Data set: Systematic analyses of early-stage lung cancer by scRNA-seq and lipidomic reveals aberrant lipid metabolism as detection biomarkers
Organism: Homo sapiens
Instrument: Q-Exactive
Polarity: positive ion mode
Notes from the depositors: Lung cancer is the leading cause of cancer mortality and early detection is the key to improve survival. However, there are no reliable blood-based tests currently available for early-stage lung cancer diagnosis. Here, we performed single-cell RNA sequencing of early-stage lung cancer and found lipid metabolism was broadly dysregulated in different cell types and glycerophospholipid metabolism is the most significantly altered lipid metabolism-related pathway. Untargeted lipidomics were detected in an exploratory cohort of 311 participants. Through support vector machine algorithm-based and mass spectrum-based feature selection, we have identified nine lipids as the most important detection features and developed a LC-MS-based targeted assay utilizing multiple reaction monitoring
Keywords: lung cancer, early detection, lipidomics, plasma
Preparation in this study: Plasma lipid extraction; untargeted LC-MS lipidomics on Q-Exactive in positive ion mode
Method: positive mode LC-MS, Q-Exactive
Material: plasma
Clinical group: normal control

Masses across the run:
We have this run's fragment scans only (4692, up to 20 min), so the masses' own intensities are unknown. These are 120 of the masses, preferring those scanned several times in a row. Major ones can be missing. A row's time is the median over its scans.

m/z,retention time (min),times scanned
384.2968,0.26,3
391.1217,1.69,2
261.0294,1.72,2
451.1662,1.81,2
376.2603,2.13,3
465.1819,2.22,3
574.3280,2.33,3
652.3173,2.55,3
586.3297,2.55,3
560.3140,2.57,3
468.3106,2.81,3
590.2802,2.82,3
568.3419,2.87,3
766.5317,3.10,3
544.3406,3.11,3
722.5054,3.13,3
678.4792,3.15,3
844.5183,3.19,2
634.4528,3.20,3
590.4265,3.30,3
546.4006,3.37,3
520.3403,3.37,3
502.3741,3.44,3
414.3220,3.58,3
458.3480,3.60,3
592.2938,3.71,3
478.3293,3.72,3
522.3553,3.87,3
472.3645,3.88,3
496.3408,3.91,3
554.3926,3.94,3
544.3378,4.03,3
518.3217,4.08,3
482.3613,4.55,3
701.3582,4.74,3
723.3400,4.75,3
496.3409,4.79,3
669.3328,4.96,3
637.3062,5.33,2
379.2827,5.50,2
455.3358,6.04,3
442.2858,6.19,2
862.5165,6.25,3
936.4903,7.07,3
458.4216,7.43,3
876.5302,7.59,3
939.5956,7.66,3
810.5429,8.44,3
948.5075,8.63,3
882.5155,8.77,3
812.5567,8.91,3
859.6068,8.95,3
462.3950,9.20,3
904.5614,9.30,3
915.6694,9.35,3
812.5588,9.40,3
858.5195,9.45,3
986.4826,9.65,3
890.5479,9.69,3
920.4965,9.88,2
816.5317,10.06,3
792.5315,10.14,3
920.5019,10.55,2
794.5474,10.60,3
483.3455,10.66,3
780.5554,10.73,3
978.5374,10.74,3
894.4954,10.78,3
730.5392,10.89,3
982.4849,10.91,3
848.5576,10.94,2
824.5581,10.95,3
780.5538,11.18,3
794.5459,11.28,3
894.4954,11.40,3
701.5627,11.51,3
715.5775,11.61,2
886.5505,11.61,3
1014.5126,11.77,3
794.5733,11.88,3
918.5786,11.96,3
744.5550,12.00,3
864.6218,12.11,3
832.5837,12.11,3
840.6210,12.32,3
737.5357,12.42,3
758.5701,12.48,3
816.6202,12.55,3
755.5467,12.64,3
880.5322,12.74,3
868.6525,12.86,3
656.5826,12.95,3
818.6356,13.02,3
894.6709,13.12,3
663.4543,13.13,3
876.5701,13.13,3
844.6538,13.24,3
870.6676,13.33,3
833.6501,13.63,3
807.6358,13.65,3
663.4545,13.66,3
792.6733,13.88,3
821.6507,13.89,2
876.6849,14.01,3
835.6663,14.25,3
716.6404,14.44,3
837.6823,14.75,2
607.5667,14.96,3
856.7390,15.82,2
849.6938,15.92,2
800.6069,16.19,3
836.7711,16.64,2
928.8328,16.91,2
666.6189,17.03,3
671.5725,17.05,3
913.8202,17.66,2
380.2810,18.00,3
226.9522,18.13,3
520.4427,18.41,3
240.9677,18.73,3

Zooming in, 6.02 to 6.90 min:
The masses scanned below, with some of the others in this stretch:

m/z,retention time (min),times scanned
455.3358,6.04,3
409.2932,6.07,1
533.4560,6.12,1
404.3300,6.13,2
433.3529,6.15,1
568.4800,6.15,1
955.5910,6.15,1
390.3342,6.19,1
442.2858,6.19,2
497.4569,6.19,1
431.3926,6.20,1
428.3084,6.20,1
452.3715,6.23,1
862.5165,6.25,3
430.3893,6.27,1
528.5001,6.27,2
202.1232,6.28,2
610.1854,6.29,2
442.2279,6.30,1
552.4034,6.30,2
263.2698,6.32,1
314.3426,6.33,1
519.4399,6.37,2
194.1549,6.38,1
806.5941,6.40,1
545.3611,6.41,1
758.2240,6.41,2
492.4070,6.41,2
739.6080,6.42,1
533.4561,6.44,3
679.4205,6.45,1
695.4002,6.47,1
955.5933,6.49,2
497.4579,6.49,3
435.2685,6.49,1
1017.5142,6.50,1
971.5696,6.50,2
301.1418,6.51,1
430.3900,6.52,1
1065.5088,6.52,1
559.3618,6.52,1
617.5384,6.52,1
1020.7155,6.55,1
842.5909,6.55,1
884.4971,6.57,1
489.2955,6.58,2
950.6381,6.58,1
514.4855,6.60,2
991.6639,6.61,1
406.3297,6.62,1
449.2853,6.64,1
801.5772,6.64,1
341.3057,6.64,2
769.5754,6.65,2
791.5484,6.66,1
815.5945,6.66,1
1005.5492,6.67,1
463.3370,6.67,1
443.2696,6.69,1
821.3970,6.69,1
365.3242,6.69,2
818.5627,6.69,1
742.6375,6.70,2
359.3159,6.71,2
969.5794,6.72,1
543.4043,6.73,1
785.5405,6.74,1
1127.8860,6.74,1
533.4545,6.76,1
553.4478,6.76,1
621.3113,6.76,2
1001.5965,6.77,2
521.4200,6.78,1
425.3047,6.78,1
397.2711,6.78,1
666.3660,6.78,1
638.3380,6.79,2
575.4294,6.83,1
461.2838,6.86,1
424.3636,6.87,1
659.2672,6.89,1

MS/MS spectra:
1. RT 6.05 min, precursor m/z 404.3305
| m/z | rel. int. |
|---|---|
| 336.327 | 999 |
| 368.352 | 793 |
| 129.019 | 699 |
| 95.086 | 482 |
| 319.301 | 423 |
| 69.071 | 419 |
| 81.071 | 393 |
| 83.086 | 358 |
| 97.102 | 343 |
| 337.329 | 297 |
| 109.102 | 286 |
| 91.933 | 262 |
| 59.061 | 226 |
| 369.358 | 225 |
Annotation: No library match. No confident formula. Low-mass fragments fit 109.102 C8H13+, 97.102 C7H13+, 95.086 C7H11+, 83.086 C6H11+, 81.071 C6H9+, 69.071 C5H9+, 59.061 C2H7N2+.

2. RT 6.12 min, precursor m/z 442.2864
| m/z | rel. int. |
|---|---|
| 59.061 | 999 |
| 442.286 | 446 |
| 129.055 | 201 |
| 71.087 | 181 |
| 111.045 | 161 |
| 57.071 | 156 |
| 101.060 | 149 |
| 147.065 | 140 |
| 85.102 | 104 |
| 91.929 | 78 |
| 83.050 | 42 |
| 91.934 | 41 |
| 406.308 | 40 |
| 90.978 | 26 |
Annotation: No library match. No confident formula. Low-mass fragments fit 85.102 C6H13+, 71.087 C5H11+, 59.061 C2H7N2+, 57.071 C4H9+.

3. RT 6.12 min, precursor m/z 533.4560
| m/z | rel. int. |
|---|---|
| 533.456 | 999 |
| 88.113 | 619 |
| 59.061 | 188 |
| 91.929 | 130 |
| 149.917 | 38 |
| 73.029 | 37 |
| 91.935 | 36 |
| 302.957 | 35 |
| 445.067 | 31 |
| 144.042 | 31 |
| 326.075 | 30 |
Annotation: Composition C32H62NaO4+; not identified further. Another ion of the same compound would help confirm this.

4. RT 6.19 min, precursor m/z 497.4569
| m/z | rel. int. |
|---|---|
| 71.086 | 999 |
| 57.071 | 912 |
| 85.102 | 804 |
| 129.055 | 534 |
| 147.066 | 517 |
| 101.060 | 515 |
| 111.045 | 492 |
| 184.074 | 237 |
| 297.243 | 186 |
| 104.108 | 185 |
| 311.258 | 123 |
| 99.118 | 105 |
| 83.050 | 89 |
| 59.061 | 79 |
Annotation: Composition C31H61O4+; not identified further. Class: Fatty Acyls.
Peak formulas, by exact mass:
  57.071 = C4H9+
  71.086 = C5H11+
  83.050 = C5H7O+
  85.102 = C6H13+
  99.118 = C7H15+
  101.060 = C5H9O2+
  111.045 = C6H7O2+
  129.055 = C6H9O3+
  147.066 = C6H11O4+
  297.243 = C18H33O3+
  311.258 = C19H35O3+

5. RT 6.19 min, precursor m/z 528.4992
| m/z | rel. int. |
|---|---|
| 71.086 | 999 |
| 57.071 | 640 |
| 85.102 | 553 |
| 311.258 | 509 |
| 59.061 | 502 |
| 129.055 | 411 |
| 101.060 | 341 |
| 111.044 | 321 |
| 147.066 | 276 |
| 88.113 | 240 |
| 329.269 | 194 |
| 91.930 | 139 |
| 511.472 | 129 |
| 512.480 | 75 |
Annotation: Composition C32H66NO4+; not identified further. Class: Fatty Acyls.
Peak formulas, by exact mass:
  57.071 = C4H9+
  71.086 = C5H11+
  85.102 = C6H13+
  101.060 = C5H9O2+
  111.044 = C6H7O2+
  129.055 = C6H9O3+
  147.066 = C6H11O4+
  329.269 = C19H37O4+
  511.472 = C32H63O4+ loss of NH3

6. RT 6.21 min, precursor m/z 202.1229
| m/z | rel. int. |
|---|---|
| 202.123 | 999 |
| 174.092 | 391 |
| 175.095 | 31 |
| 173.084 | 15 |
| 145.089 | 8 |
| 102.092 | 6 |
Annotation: [M+H]+ of C13H15NO; best candidate, uncertain: 6-ethoxy-2,4-dimethylquinoline, CCOc1ccc2nc(C)cc(C)c2c1. Class: Quinolines and derivatives.
Structure candidates for C13H15NO [M+H]+, most likely first:
  67% 6-ethoxy-2,4-dimethylquinoline, CCOc1ccc2nc(C)cc(C)c2c1
  33% none of these
Peak formulas, by exact mass:
  174.092 = C11H12NO+ loss of C2H4
  202.123 = C13H16NO+ (precursor)

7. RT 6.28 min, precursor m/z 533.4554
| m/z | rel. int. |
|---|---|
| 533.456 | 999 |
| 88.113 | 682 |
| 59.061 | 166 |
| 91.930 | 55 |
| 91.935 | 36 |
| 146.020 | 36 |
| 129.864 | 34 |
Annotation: Composition C32H62NaO4+; not identified further. Another ion of the same compound would help confirm this.

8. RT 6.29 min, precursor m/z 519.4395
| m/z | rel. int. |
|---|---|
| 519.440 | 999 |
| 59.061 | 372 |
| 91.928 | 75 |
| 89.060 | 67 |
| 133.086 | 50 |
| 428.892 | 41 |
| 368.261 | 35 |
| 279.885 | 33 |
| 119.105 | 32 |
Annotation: Composition C31H60NaO4+; not identified further. Another ion of the same compound would help confirm this.

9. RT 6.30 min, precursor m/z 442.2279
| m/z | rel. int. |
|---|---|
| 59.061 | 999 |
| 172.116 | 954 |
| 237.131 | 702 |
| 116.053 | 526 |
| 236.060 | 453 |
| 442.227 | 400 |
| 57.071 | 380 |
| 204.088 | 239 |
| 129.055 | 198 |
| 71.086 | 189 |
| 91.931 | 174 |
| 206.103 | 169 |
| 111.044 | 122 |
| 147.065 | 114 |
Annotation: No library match. No confident formula. Low-mass fragments fit 71.086 C5H11+, 59.061 C2H7N2+, 57.071 C4H9+.

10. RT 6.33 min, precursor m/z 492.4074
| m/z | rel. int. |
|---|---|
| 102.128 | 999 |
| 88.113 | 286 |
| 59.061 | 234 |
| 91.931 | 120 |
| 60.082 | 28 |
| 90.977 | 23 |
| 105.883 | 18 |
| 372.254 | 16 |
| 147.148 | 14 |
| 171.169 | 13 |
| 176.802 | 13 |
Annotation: Best ion formula, uncertain: C30H54NO4+.
Peak formulas, by exact mass:
  88.113 = C5H14N+
  102.128 = C6H16N+

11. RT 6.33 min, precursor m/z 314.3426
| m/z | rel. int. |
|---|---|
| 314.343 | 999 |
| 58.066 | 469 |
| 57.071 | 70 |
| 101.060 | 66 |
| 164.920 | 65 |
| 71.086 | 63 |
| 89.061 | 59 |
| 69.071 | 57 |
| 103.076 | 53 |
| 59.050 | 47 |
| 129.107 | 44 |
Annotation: Best ion formula, uncertain: C20H44NO+.
Structure candidates for C20H43NO [M+H]+, most likely first:
  31% 3-heptadecoxypropan-1-amine, CCCCCCCCCCCCCCCCCOCCCN
  69% none of these
Peak formulas, by exact mass:
  57.071 = C4H9+
  58.066 = C3H8N+
  59.050 = C3H7O+
  69.071 = C5H9+
  71.086 = C5H11+
  314.343 = C20H44NO+ (precursor)

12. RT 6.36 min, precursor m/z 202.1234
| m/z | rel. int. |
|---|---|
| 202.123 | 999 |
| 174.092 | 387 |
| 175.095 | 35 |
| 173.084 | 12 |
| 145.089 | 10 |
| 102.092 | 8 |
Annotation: [M+H]+ of C13H15NO; best candidate, uncertain: 6-ethoxy-2,4-dimethylquinoline, CCOc1ccc2nc(C)cc(C)c2c1. Class: Quinolines and derivatives.
Structure candidates for C13H15NO [M+H]+, most likely first:
  67% 6-ethoxy-2,4-dimethylquinoline, CCOc1ccc2nc(C)cc(C)c2c1
  33% none of these
Peak formulas, by exact mass:
  174.092 = C11H12NO+ loss of C2H4
  202.123 = C13H16NO+ (precursor)

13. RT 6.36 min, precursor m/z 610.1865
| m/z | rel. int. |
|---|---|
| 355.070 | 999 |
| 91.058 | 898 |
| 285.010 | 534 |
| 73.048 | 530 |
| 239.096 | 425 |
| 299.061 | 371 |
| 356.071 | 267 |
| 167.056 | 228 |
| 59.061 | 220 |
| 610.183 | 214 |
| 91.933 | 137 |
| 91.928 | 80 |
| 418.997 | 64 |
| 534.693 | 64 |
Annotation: Reads as siloxane background ion.

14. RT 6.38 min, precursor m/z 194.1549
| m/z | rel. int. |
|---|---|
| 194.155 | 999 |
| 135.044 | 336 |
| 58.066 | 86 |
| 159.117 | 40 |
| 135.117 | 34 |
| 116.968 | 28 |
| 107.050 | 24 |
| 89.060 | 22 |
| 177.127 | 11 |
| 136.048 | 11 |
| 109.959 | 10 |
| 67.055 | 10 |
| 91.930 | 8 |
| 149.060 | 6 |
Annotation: C12H20NO+; most likely C12H19NO as [M+H]+. No structure assigned.

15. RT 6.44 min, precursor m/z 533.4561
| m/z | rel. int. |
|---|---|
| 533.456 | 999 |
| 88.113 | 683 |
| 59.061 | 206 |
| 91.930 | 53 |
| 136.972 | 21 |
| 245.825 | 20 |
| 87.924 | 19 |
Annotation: Composition C32H62NaO4+; not identified further. Another ion of the same compound would help confirm this.

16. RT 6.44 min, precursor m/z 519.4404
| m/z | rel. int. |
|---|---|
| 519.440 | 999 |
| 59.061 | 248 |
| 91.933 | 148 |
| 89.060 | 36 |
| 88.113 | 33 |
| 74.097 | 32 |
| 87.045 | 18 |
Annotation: Composition C31H60NaO4+; not identified further. Another ion of the same compound would help confirm this.

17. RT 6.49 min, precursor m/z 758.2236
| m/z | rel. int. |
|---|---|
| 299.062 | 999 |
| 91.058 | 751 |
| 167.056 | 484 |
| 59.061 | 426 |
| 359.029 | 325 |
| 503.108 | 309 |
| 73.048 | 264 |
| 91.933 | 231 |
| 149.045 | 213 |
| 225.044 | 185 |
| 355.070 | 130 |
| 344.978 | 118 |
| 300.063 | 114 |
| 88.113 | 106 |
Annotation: Reads as siloxane background ion.

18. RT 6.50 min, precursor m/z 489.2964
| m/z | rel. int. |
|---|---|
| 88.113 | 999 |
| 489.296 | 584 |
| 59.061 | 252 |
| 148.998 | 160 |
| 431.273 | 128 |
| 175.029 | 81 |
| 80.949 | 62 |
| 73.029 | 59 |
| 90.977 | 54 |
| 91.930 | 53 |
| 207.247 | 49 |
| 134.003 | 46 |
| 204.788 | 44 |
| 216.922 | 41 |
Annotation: Composition C23H47NaO7P+; not identified further. A better scan would help confirm this. Some main peaks are unassigned, so the spectrum may be mixed.

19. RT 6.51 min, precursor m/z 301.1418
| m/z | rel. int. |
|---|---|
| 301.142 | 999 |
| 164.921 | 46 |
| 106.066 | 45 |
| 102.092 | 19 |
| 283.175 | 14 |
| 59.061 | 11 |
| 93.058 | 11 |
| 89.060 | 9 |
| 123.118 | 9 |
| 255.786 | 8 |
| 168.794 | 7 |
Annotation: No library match. No confident formula. Low-mass fragments fit 123.118 C9H15+, 106.066 C7H8N+, 89.060 C4H9O2+, 59.061 C2H7N2+.

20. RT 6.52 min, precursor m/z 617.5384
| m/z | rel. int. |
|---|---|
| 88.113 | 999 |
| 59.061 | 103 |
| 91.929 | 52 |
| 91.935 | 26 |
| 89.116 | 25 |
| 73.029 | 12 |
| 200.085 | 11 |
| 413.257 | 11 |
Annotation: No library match. No confident formula. Low-mass fragments fit 88.113 C5H14N+, 59.061 C2H7N2+.

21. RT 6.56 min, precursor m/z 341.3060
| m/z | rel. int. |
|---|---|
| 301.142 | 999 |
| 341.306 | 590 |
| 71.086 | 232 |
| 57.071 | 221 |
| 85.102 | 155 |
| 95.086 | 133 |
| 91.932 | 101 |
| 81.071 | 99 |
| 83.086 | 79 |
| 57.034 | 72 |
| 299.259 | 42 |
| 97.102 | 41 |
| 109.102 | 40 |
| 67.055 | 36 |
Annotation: Composition C21H41O3+; not identified further.

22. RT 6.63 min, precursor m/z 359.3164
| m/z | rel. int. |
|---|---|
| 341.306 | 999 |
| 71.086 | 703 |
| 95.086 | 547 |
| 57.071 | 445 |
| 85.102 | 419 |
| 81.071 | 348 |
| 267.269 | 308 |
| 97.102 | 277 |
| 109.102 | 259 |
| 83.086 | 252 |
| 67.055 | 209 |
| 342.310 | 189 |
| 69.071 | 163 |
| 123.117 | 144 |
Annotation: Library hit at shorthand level: MG 18:0 | C21H42O4 | [M+H]+. Class: monoacylglycerol.
Peak formulas, by exact mass:
  57.071 = C4H9+
  67.055 = C5H7+
  69.071 = C5H9+
  71.086 = C5H11+
  81.071 = C6H9+
  83.086 = C6H11+
  85.102 = C6H13+
  95.086 = C7H11+
  97.102 = C7H13+
  109.102 = C8H13+
  123.117 = C9H15+
  267.269 = C18H35O+ loss of C3H8O3
  341.306 = C21H41O3+ loss of H2O

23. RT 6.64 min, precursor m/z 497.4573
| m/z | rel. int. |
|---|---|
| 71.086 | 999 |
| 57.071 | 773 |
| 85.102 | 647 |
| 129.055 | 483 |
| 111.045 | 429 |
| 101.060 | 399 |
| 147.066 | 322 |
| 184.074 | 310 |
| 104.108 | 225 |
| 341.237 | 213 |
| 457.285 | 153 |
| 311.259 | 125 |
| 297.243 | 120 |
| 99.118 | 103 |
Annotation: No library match. No confident formula. Low-mass fragments fit 104.108 C5H14NO+, 99.118 C7H15+, 85.102 C6H13+, 71.086 C5H11+, 57.071 C4H9+.

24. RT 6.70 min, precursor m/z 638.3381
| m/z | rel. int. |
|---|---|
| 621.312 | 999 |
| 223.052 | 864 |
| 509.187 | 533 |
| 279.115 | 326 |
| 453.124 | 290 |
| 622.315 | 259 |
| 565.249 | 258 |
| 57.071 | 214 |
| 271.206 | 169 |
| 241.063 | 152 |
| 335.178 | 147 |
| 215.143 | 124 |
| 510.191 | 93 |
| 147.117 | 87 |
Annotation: [M+NH4]+ of C33H50O7P2; best candidate, uncertain: CC(C)(C)c1ccc(OP2OCC3(CO2)COP(=O)(Oc2ccc(C(C)(C)C)cc2C(C)(C)C)OC3)c(C(C)(C)C)c1.
Structure candidates for C33H50O7P2 [M+NH4]+, most likely first:
  55% CC(C)(C)c1ccc(OP2OCC3(CO2)COP(=O)(Oc2ccc(C(C)(C)C)cc2C(C)(C)C)OC3)c(C(C)(C)C)c1
  45% none of these
Peak formulas, by exact mass:
  57.071 = C4H9+
  147.117 = C11H15+
  215.143 = C15H19O+
  241.063 = C11H14O4P+
  271.206 = C19H27O+
  453.124 = C21H27O7P2+
  509.187 = C25H35O7P2+
  565.249 = C29H43O7P2+ loss of C4H11N
  621.312 = C33H51O7P2+ loss of NH3

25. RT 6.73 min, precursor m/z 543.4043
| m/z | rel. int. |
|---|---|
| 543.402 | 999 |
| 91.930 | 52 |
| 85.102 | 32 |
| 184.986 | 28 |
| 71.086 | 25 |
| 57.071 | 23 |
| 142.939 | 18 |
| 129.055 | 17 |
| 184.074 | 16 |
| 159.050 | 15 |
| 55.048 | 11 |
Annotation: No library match. No confident formula. Low-mass fragments fit 85.102 C6H13+, 71.086 C5H11+, 57.071 C4H9+.

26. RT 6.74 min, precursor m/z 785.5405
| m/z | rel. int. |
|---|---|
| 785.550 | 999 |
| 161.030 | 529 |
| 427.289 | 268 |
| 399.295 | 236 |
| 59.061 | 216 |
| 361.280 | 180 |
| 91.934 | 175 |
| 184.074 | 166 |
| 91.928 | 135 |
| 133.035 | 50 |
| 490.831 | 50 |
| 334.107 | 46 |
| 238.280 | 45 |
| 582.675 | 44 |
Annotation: Best ion formula, uncertain: C42H78N2O9P+. A better scan would help confirm this.
Peak formulas, by exact mass:
  59.061 = C2H7N2+
  184.074 = C5H15NO4P+
  334.107 = C13H21NO7P+
  785.550 = C42H78N2O9P+ (precursor)

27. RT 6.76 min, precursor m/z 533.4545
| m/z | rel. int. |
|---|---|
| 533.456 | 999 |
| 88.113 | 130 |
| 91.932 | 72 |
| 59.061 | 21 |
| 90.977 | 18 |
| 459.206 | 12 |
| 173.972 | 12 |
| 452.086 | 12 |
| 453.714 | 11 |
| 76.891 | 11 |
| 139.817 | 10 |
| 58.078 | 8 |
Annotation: Composition C32H62NaO4+; not identified further. Another ion of the same compound would help confirm this.

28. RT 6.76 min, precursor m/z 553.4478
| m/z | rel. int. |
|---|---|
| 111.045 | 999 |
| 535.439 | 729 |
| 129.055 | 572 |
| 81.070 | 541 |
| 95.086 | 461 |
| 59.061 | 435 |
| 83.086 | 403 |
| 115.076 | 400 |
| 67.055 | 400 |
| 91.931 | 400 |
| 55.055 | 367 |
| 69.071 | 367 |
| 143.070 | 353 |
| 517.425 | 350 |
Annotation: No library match. No confident formula. Neutral losses: H2O to 535.439. Low-mass fragments fit 95.086 C7H11+, 83.086 C6H11+, 81.070 C6H9+, 69.071 C5H9+, 67.055 C5H7+, 59.061 C2H7N2+, 55.055 C4H7+.

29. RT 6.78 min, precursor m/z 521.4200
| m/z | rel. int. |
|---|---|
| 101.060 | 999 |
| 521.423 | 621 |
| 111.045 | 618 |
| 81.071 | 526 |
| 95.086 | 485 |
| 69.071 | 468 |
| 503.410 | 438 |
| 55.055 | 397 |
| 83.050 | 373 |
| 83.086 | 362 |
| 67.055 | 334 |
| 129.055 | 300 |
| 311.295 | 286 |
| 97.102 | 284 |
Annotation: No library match. Ranked ion formulas (unconfirmed): C32H57O5+, score 0.90. Assuming C32H57O5+: peaks explained: 503.410 C32H55O4+, 311.295 C20H39O2+, 129.055 C6H9O3+, 111.045 C6H7O2+, 101.060 C5H9O2+, 97.102 C7H13+, 95.086 C7H11+, 83.086 C6H11+, 83.050 C5H7O+, 81.071 C6H9+, 69.071 C5H9+, 67.055 C5H7+, 55.055 C4H7+. Neutral losses: H2O to 503.410.

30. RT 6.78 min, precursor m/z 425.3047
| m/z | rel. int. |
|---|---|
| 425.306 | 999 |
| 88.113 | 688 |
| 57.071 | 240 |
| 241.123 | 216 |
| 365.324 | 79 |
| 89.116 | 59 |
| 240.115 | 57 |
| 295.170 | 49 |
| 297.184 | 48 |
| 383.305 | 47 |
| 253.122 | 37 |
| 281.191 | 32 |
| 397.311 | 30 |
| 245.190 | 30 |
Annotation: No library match. No confident formula. Low-mass fragments fit 88.113 C5H14N+, 57.071 C4H9+.

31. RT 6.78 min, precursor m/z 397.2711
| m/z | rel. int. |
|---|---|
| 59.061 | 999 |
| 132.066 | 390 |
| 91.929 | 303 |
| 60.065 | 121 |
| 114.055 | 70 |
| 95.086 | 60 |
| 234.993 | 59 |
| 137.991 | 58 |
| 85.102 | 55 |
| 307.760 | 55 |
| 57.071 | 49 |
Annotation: Appears at about the same time as scan 22, and together they fit one molecule, C21H42O4, as [M+H]+ there and [M+K]+ here. The ion is then C21H42KO4+.

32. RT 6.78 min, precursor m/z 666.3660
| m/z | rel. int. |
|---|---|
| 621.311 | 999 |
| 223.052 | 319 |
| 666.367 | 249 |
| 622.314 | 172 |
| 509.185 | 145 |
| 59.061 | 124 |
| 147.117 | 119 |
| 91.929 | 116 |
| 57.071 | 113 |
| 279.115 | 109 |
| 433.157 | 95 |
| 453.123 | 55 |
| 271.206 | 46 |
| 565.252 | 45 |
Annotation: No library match. No confident formula. Neutral losses: C2H7N to 621.311. Low-mass fragments fit 147.117 C11H15+, 59.061 C2H7N2+, 57.071 C4H9+.

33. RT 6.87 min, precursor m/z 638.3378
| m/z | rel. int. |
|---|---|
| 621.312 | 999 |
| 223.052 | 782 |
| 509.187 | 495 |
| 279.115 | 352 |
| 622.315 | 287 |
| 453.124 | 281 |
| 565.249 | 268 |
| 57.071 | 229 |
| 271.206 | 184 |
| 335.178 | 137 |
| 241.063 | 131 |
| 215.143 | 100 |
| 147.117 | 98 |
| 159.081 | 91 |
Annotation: [M+NH4]+ of C33H50O7P2; best candidate, uncertain: CC(C)(C)c1ccc(OP2OCC3(CO2)COP(=O)(Oc2ccc(C(C)(C)C)cc2C(C)(C)C)OC3)c(C(C)(C)C)c1.
Structure candidates for C33H50O7P2 [M+NH4]+, most likely first:
  55% CC(C)(C)c1ccc(OP2OCC3(CO2)COP(=O)(Oc2ccc(C(C)(C)C)cc2C(C)(C)C)OC3)c(C(C)(C)C)c1
  45% none of these
Peak formulas, by exact mass:
  57.071 = C4H9+
  147.117 = C11H15+
  159.081 = C11H11O+
  215.143 = C15H19O+
  241.063 = C11H14O4P+
  271.206 = C19H27O+
  453.124 = C21H27O7P2+
  509.187 = C25H35O7P2+
  565.249 = C29H43O7P2+ loss of C4H11N
  621.312 = C33H51O7P2+ loss of NH3

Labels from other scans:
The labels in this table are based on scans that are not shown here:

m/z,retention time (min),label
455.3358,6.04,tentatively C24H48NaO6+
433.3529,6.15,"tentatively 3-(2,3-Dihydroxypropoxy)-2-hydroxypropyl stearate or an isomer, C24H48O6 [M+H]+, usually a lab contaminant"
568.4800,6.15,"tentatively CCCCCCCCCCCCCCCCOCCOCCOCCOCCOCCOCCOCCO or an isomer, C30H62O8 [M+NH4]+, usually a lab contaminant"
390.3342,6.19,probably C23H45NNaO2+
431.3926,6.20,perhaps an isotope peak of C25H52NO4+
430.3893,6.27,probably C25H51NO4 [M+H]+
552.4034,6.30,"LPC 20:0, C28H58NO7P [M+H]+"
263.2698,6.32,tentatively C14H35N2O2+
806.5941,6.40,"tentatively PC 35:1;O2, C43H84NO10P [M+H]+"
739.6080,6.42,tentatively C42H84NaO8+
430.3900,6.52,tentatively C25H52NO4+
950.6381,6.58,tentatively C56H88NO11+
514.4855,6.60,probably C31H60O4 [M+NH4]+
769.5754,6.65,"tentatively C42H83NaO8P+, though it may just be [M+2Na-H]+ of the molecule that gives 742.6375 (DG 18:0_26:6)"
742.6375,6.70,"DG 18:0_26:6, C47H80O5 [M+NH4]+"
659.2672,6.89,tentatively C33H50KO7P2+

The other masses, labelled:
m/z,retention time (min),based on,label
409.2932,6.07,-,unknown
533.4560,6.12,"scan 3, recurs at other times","probably C32H62NaO4+ (perhaps background, or a peak's tail)"
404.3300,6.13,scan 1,unknown
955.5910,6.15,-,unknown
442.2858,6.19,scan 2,unknown
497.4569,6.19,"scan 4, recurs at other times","C31H61O4+ (perhaps background, or a peak's tail)"
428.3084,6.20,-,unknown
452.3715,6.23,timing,probably [M+Na]+ of the molecule that gives 430.3893 (C25H51NO4)
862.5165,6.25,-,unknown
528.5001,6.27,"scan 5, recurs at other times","C32H66NO4+ (perhaps background, or a peak's tail)"
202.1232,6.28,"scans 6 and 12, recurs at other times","tentatively 6-ethoxy-2,4-dimethylquinoline, C13H15NO [M+H]+ (perhaps background, or a peak's tail)"
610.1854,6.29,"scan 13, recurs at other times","probably a siloxane background ion (perhaps background, or a peak's tail)"
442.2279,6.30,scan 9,unknown
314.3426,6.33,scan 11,tentatively C20H44NO+
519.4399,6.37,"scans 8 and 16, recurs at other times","probably C31H60NaO4+ (perhaps background, or a peak's tail)"
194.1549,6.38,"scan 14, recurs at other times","probably C12H19NO [M+H]+ (perhaps background, or a peak's tail)"
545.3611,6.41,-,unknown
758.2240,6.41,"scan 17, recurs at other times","probably a siloxane background ion (perhaps background, or a peak's tail)"
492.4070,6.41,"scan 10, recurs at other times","tentatively C30H54NO4+ (perhaps background, or a peak's tail)"
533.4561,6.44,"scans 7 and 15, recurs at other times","probably C32H62NaO4+ (perhaps background, or a peak's tail)"
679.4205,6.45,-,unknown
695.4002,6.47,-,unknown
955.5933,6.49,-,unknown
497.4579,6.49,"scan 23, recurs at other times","unknown (perhaps background, or a peak's tail)"
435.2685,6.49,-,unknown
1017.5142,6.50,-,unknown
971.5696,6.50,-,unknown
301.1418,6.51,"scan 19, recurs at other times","unknown (perhaps background, or a peak's tail)"
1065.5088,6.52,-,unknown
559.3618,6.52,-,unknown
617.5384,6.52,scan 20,unknown
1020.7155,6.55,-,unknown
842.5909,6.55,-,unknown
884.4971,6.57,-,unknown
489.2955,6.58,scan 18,probably C23H47NaO7P+ (the spectrum may be mixed)
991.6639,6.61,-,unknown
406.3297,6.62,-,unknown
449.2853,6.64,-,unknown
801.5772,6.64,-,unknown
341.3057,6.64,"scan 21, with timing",probably [M+H-H2O]+ of the molecule that gives 359.3159 (putatively MG 18:0)
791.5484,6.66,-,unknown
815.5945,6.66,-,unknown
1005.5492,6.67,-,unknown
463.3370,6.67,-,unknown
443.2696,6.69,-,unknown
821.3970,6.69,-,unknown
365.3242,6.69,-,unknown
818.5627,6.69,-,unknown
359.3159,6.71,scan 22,"putatively MG 18:0, C21H42O4 [M+H]+"
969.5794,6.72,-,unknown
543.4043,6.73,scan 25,unknown
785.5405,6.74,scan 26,tentatively C42H78N2O9P+
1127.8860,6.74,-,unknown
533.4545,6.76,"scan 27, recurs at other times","probably C32H62NaO4+ (perhaps background, or a peak's tail)"
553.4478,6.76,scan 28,unknown
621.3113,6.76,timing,"probably [M+H]+ of the molecule that gives 638.3380 (C33H50O7P2), usually a lab contaminant"
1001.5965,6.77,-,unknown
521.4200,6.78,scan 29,unknown
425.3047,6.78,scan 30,unknown
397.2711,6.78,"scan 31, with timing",probably [M+K]+ of the molecule that gives 359.3159 (putatively MG 18:0)
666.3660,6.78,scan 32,unknown
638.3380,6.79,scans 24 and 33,"tentatively CC(C)(C)c1ccc(OP2OCC3(CO2)COP(=O)(Oc2ccc(C(C)(C)C)cc2C(C)(C)C)OC3)c(C(C)(C)C)c1, C33H50O7P2 [M+NH4]+, usually a lab contaminant"
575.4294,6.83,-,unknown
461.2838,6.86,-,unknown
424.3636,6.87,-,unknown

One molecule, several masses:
- At 6.27 min, 2 masses probably come from one molecule, C25H51NO4: 430.3893 [M+H]+ and 452.3715 [M+Na]+.
- At 6.71 min, 3 masses probably come from one molecule, putatively MG 18:0 (C21H42O4): 359.3159 [M+H]+, 397.2711 [M+K]+ and 341.3057 [M+H-H2O]+.
- At 6.79 min, 2 masses probably come from one molecule, tentatively CC(C)(C)c1ccc(OP2OCC3(CO2)COP(=O)(Oc2ccc(C(C)(C)C)cc2C(C)(C)C)OC3)c(C(C)(C)C)c1 (C33H50O7P2), usually a lab contaminant: 638.3380 [M+NH4]+ and 621.3113 [M+H]+.